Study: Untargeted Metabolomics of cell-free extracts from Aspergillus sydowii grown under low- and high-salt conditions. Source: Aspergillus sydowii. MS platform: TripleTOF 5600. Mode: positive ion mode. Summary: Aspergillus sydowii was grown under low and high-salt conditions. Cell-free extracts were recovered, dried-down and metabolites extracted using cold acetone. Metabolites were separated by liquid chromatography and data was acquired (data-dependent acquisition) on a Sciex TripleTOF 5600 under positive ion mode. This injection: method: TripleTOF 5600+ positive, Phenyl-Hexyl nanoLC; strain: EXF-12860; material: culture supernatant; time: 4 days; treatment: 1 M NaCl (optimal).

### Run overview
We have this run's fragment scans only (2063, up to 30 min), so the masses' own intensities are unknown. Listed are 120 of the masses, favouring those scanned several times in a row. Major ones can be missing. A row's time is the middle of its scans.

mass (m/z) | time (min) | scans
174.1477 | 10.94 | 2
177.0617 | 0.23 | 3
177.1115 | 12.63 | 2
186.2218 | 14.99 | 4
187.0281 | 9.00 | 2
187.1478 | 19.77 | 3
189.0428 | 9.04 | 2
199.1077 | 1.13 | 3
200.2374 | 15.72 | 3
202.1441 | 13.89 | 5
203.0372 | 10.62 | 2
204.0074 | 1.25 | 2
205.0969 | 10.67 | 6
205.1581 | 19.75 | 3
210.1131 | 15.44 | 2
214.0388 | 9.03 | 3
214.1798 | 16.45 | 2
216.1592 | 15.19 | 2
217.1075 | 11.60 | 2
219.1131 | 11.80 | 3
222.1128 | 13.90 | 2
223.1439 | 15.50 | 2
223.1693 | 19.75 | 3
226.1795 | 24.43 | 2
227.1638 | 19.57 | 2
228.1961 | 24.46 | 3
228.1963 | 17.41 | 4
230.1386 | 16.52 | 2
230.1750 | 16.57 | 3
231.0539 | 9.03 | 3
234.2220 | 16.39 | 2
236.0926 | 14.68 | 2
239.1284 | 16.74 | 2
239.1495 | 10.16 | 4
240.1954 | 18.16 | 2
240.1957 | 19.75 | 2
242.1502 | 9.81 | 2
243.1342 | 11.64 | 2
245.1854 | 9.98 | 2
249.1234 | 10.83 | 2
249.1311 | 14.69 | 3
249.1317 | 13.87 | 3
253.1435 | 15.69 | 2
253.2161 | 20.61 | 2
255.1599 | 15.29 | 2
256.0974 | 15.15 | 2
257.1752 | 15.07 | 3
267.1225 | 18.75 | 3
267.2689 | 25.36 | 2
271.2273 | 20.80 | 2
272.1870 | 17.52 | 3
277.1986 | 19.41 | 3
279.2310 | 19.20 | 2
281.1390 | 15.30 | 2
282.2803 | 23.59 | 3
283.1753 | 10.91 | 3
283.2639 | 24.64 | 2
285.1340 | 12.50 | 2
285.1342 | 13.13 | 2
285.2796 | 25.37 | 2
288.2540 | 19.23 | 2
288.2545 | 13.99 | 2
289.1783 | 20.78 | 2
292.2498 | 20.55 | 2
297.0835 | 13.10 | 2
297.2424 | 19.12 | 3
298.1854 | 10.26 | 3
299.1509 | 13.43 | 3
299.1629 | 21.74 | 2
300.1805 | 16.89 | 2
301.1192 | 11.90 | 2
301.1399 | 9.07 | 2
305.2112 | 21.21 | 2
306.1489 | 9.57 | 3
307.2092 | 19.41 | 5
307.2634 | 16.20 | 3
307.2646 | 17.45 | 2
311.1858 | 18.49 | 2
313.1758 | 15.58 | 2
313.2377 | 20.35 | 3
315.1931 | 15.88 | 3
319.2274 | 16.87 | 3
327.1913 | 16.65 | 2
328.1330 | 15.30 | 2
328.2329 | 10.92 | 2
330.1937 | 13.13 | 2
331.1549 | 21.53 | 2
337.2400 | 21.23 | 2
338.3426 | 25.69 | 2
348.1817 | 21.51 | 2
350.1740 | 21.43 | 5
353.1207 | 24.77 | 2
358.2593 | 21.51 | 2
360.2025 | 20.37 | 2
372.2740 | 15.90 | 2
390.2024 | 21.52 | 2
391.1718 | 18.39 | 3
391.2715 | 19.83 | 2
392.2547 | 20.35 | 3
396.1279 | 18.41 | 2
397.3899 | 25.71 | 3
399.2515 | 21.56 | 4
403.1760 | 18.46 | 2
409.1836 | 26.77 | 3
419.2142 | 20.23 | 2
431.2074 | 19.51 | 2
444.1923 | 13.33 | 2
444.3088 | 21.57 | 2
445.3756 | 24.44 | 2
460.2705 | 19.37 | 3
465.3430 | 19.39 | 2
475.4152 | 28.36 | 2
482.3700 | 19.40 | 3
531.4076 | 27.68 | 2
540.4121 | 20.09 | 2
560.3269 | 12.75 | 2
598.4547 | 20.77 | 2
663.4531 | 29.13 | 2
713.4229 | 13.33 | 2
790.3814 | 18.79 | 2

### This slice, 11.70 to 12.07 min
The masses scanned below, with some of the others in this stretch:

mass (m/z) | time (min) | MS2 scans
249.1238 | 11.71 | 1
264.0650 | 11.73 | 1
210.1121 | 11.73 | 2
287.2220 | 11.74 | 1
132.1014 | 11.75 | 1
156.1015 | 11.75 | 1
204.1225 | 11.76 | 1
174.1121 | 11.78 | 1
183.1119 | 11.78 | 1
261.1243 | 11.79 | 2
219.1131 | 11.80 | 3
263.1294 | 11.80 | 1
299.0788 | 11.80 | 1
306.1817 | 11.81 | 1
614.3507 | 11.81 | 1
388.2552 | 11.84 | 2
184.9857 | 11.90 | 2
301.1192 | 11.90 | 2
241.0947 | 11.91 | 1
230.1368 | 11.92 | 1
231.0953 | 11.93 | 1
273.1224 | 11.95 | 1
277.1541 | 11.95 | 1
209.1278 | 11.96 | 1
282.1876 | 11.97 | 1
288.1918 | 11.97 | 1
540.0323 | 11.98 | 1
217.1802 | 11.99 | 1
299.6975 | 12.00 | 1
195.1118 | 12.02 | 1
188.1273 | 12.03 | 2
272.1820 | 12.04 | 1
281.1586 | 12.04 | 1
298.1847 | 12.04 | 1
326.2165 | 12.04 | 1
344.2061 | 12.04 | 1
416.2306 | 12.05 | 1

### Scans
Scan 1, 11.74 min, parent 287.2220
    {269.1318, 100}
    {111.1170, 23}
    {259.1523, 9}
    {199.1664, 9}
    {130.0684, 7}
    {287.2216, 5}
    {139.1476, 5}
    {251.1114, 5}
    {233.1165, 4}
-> Ion formula probably C16H31O4+.

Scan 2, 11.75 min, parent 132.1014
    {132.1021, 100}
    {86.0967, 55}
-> Likely formula C6H13NO2 ([M+H]+, ion C6H14NO2+). Confidence 0.89. Likely class: Carboxylic acids and derivatives.
Annotated peaks: 86.0967: C5H12N+ (CH2O2 lost) | 132.1021: C6H14NO2+ precursor

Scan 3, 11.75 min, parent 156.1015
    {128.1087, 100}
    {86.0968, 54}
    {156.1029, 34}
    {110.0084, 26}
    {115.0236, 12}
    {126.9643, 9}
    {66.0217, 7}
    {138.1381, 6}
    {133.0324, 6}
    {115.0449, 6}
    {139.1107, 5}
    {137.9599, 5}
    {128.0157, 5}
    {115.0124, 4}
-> The ion is C8H14NO2+.

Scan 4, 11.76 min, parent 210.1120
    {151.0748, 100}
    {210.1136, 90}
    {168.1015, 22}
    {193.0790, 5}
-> Likely formula C11H15NO3 ([M+H]+, ion C11H16NO3+). Confidence 0.99. Likely class: Phenols.
Structure candidates for C11H15NO3 [M+H]+, most likely first: N-[2-(3-hydroxy-4-methoxyphenyl)ethyl]acetamide, COc1ccc(CCNC(C)=O)cc1O, p=13% | N-[2-(4-hydroxy-3-methoxyphenyl)ethyl]acetamide, COc1cc(CCNC(C)=O)ccc1O, p=5% | not listed, p=82%
Annotated peaks: 151.0748: C9H11O2+ (C2H5NO lost) | 168.1015: C9H14NO2+ (C2H2O lost) | 210.1136: C11H16NO3+ precursor

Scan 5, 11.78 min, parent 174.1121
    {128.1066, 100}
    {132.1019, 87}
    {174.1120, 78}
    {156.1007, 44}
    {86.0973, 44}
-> [M+H]+ of C8H15NO3; a weak lead is N-acetyl-l-leucine, CC(=O)NC(CC(C)C)C(=O)O or something close to it. Confidence 0.52. Likely class: Carboxylic acids and derivatives.
Annotated peaks: 86.0973: C5H12N+ (C3H4O3 lost) | 128.1066: C7H14NO+ (CH2O2 lost) | 132.1019: C6H14NO2+ (C2H2O lost) | 174.1120: C8H16NO3+ precursor

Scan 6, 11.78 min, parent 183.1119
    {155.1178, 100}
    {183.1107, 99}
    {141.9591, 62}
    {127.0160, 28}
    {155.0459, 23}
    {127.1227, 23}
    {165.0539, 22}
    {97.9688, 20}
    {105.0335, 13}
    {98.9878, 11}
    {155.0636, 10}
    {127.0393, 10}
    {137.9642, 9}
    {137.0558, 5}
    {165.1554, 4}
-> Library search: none. No confident formula. Losses from the precursor: CO to 155.1178. By mass alone: 127.1227 C7H15N2+.

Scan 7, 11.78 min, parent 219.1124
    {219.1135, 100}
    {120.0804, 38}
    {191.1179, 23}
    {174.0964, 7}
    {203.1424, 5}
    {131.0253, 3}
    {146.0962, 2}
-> Likely formula C12H14N2O2 ([M+H]+, ion C12H15N2O2+). Confidence 0.88.
Structure candidates for C12H14N2O2 [M+H]+, most likely first: Rogletimide, CCC1(c2ccncc2)CCC(=O)NC1=O, p=25% | Cyclo(L-Phe-Ala), CC1NC(=O)C(Cc2ccccc2)NC1=O, p=9% | not listed, p=66%
Annotated peaks: 120.0804: C8H10N+ (C4H5NO2 lost) | 146.0962: C10H12N+ (C2H3NO2 lost) | 191.1179: C11H15N2O+ (CO lost) | 219.1135: C12H15N2O2+ precursor

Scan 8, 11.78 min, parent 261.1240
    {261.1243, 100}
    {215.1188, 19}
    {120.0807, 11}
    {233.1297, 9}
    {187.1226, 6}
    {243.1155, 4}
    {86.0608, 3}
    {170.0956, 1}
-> The ion is C14H17N2O3+. Confidence 1.00. Likely class: Carboxylic acids and derivatives.
Annotated peaks: 86.0608: C4H8NO+ (C10H9NO2 lost) | 120.0807: C8H10N+ (C6H7NO3 lost) | 170.0956: C12H12N+ (C2H5NO3 lost) | 187.1226: C12H15N2+ (C2H2O3 lost) | 215.1188: C13H15N2O+ (CH2O2 lost) | 233.1297: C13H17N2O2+ (CO lost) | 261.1243: C14H17N2O3+ precursor

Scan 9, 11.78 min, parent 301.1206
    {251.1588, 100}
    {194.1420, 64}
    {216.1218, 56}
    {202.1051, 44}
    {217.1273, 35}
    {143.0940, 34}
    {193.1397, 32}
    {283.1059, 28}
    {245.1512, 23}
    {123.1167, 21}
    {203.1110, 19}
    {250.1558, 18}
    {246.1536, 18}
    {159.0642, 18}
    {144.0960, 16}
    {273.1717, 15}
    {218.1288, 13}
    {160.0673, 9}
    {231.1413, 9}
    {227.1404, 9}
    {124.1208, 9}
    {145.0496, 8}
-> Ion formula probably C16H17N2O4+. This scan alone may not settle the call.

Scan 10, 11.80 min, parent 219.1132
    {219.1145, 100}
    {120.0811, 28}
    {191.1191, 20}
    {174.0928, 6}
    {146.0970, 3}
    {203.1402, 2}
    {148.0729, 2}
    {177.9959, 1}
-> Likely formula C12H14N2O2 ([M+H]+, ion C12H15N2O2+). Confidence 0.80.
Structure candidates for C12H14N2O2 [M+H]+, most likely first: Cyclo(L-Phe-Ala), CC1NC(=O)C(Cc2ccccc2)NC1=O, p=48% | not listed, p=52%
Annotated peaks: 120.0811: C8H10N+ (C4H5NO2 lost) | 146.0970: C10H12N+ (C2H3NO2 lost) | 174.0928: C11H12NO+ (CH3NO lost) | 191.1191: C11H15N2O+ (CO lost) | 219.1145: C12H15N2O2+ precursor

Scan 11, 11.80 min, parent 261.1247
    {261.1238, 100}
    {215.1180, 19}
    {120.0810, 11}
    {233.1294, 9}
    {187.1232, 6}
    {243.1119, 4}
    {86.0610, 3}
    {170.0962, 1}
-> Likely cyclo(-L-Phe-D-6-Hyp), O=C1C(Cc2ccccc2)N=C(O)C2(O)CCCN12 or a close isomer (C14H16N2O3, [M+H]+). Confidence 0.73. Likely class: Carboxylic acids and derivatives.
Annotated peaks: 86.0610: C4H8NO+ (C10H9NO2 lost) | 120.0810: C8H10N+ (C6H7NO3 lost) | 170.0962: C12H12N+ (C2H5NO3 lost) | 187.1232: C12H15N2+ (C2H2O3 lost) | 215.1180: C13H15N2O+ (CH2O2 lost) | 233.1294: C13H17N2O2+ (CO lost) | 243.1119: C14H15N2O2+ (H2O lost) | 261.1238: C14H17N2O3+ precursor

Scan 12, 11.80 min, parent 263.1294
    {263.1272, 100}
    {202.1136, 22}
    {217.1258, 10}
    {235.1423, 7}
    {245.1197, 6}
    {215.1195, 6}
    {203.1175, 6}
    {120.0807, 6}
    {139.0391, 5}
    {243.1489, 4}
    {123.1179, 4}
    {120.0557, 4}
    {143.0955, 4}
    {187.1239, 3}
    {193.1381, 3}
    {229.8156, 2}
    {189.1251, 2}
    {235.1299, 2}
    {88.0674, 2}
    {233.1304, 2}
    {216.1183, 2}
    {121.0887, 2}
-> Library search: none. No confident formula. Losses from the precursor: H2O to 245.1197. By mass alone: 123.1179 C9H15+, 120.0807 C8H10N+.

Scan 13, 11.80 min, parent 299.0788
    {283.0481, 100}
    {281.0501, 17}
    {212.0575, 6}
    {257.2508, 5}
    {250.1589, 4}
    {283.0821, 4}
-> Elutes with scan 11, and the two masses fit one molecule, C14H16N2O3, as [M+H]+ there and [M+K]+ here. [M+K]+ of C14H16N2O3; a weak lead is cyclo(-L-Phe-D-6-Hyp), O=C1C(Cc2ccccc2)N=C(O)C2(O)CCCN12 or something close to it. Confidence 0.67. Likely class: Carboxylic acids and derivatives. Another ion of the same compound would help confirm this.
Annotated peaks: 283.0481: C13H12KN2O3+ (CH4 lost)

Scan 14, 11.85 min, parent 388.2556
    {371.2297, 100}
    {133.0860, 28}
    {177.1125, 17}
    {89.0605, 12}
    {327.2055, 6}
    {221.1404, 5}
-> [M+NH4]+ of C16H34O9: Octaethylene glycol, OCCOCCOCCOCCOCCOCCOCCOCCO. Confidence 0.91. Likely class: Organooxygen compounds.
Structure candidates for C16H34O9 [M+NH4]+, most likely first: Octaethylene glycol, OCCOCCOCCOCCOCCOCCOCCOCCO, p=91% | not listed, p=9%
Annotated peaks: 89.0605: C4H9O2+ (piece *CCOCCO) | 133.0860: C6H13O3+ (piece *CCOCCOCCO) | 177.1125: C8H17O4+ (piece *CCOCCOCCOCCO) | 371.2297: C16H35O9+ (NH3 lost)

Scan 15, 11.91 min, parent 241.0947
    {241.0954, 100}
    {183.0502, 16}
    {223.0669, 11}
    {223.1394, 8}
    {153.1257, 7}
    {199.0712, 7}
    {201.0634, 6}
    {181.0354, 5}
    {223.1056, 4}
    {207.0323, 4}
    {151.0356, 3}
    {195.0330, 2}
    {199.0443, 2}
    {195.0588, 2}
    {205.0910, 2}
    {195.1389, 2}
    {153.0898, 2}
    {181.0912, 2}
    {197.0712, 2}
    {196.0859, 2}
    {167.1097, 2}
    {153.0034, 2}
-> Ion formula probably C12H14N2NaO2+. Another ion of the same compound would help confirm this.

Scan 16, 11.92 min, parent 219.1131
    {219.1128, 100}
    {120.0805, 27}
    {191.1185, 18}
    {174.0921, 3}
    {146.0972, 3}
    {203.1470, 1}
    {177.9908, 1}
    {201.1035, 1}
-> Likely formula C12H14N2O2 ([M+H]+, ion C12H15N2O2+). Confidence 0.89.
Structure candidates for C12H14N2O2 [M+H]+, most likely first: Rogletimide, CCC1(c2ccncc2)CCC(=O)NC1=O, p=25% | Cyclo(L-Phe-Ala), CC1NC(=O)C(Cc2ccccc2)NC1=O, p=9% | not listed, p=66%
Annotated peaks: 120.0805: C8H10N+ (C4H5NO2 lost) | 146.0972: C10H12N+ (C2H3NO2 lost) | 174.0921: C11H12NO+ (CH3NO lost) | 191.1185: C11H15N2O+ (CO lost) | 201.1035: C12H13N2O+ (H2O lost) | 219.1128: C12H15N2O2+ precursor

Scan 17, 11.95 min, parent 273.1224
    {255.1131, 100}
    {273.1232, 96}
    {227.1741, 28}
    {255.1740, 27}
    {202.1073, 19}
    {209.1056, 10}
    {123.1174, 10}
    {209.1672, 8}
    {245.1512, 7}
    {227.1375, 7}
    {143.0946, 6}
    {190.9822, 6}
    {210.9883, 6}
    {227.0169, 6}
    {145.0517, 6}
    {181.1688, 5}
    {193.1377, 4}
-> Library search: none. Candidate ion formulas, none certain: C15H17N2O3+ 0.79. If right, neutral C15H16N2O3, [M+H]+. Losses from the precursor: H2O to 255.1131, CH2O2 + H2O to 209.1056. By mass alone: 123.1174 C9H15+.

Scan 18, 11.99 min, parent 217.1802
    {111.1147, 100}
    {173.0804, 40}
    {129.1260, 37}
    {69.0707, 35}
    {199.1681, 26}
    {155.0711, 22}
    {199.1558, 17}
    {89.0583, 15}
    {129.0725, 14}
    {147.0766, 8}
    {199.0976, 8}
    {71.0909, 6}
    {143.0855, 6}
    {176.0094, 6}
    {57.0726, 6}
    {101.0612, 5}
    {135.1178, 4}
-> Ion formula probably C12H25O3+. Another ion of the same compound would help confirm this.

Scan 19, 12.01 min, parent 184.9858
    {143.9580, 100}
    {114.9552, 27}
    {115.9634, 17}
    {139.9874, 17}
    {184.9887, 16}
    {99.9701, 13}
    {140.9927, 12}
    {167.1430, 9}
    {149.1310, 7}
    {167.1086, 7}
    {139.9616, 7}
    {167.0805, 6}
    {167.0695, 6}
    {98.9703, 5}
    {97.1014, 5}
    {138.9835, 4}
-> Likely inorganic or metal-containing ion. Confidence 0.80.

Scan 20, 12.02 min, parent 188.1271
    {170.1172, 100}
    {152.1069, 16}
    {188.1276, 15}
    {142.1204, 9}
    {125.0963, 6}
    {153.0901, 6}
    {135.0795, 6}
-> Likely formula C9H17NO3 ([M+H]+, ion C9H18NO3+). Confidence 0.98. Likely class: Fatty Acyls.
Structure candidates for C9H17NO3 [M+H]+, most likely first: 8-amino-7-oxononanoic acid, CC(N)C(=O)CCCCCC(=O)O, p=28% | not listed, p=72%
Annotated peaks: 125.0963: C8H13O+ (CH5NO2 lost) | 135.0795: C9H11O+ (2 H2O + NH3 lost) | 152.1069: C9H14NO+ (2 H2O lost) | 153.0901: C9H13O2+ (H2O + NH3 lost) | 170.1172: C9H16NO2+ (H2O lost) | 188.1276: C9H18NO3+ precursor

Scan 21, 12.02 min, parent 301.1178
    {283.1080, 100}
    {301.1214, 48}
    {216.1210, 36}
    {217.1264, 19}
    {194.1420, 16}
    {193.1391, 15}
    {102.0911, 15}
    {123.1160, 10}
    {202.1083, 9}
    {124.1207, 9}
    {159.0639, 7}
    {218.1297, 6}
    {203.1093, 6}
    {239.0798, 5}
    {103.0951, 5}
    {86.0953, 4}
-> The ion is C16H17N2O4+. This scan alone may not settle the call.

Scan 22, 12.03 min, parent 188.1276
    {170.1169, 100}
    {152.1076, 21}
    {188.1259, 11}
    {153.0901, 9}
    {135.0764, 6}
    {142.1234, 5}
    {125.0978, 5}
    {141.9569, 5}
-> Likely formula C9H17NO3 ([M+H]+, ion C9H18NO3+). Confidence 0.98. Likely class: Fatty Acyls.
Structure candidates for C9H17NO3 [M+H]+, most likely first: 8-amino-7-oxononanoic acid, CC(N)C(=O)CCCCCC(=O)O, p=28% | not listed, p=72%
Annotated peaks: 142.1234: C8H16NO+ (CH2O2 lost) | 152.1076: C9H14NO+ (2 H2O lost) | 153.0901: C9H13O2+ (H2O + NH3 lost) | 170.1169: C9H16NO2+ (H2O lost)

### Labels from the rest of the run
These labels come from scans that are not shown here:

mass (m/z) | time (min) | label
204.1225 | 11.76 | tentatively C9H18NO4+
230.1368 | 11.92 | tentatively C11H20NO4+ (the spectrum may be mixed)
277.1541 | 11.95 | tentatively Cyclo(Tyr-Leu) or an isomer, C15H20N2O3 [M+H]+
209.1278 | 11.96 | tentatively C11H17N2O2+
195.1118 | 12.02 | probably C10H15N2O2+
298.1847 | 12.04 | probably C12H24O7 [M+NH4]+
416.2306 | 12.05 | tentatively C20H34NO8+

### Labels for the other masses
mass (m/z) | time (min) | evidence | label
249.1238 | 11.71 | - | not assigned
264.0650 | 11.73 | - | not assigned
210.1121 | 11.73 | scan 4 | probably C11H15NO3 [M+H]+
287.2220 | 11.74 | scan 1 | tentatively C16H31O4+
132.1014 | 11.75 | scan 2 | probably C6H13NO2 [M+H]+
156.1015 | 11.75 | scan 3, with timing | probably [M+H-H2O]+ of the molecule that gives 174.1121 (tentatively N-acetyl-l-leucine or an isomer)
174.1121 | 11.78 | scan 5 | tentatively N-acetyl-l-leucine or an isomer, C8H15NO3 [M+H]+
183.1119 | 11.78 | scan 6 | not assigned
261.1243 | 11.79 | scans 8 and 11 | likely cyclo(-L-Phe-D-6-Hyp) or an isomer, C14H16N2O3 [M+H]+
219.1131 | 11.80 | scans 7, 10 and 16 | probably C12H14N2O2 [M+H]+
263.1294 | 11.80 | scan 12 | not assigned
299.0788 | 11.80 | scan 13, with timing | probably [M+K]+ of the molecule that gives 261.1243 (likely cyclo(-L-Phe-D-6-Hyp) or an isomer)
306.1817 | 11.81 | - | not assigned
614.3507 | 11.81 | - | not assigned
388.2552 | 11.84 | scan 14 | Octaethylene glycol, C16H34O9 [M+NH4]+, usually a lab contaminant
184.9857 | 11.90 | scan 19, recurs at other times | probably an inorganic or metal-containing ion (perhaps background, or a peak's tail)
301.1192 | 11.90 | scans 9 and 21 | tentatively C16H17N2O4+
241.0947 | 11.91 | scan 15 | tentatively C12H14N2NaO2+
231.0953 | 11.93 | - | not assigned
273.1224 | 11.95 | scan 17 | not assigned
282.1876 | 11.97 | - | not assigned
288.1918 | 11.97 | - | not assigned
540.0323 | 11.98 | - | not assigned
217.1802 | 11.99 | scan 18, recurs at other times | tentatively C12H25O3+ (perhaps background, or a peak's tail)
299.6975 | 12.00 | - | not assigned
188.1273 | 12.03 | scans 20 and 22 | probably C9H17NO3 [M+H]+
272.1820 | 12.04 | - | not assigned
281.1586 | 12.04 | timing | probably [M+H]+ of the molecule that gives 298.1847 (C12H24O7)
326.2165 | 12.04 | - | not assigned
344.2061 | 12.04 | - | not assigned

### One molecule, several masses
- At 11.78 min, 2 masses probably come from one molecule, tentatively N-acetyl-l-leucine or an isomer (C8H15NO3): 174.1121 [M+H]+ and 156.1015 [M+H-H2O]+.
- At 11.79 min, 2 masses probably come from one molecule, likely cyclo(-L-Phe-D-6-Hyp) or an isomer (C14H16N2O3): 261.1243 [M+H]+ and 299.0788 [M+K]+.
- At 12.04 min, 2 masses probably come from one molecule, C12H24O7: 298.1847 [M+NH4]+ and 281.1586 [M+H]+.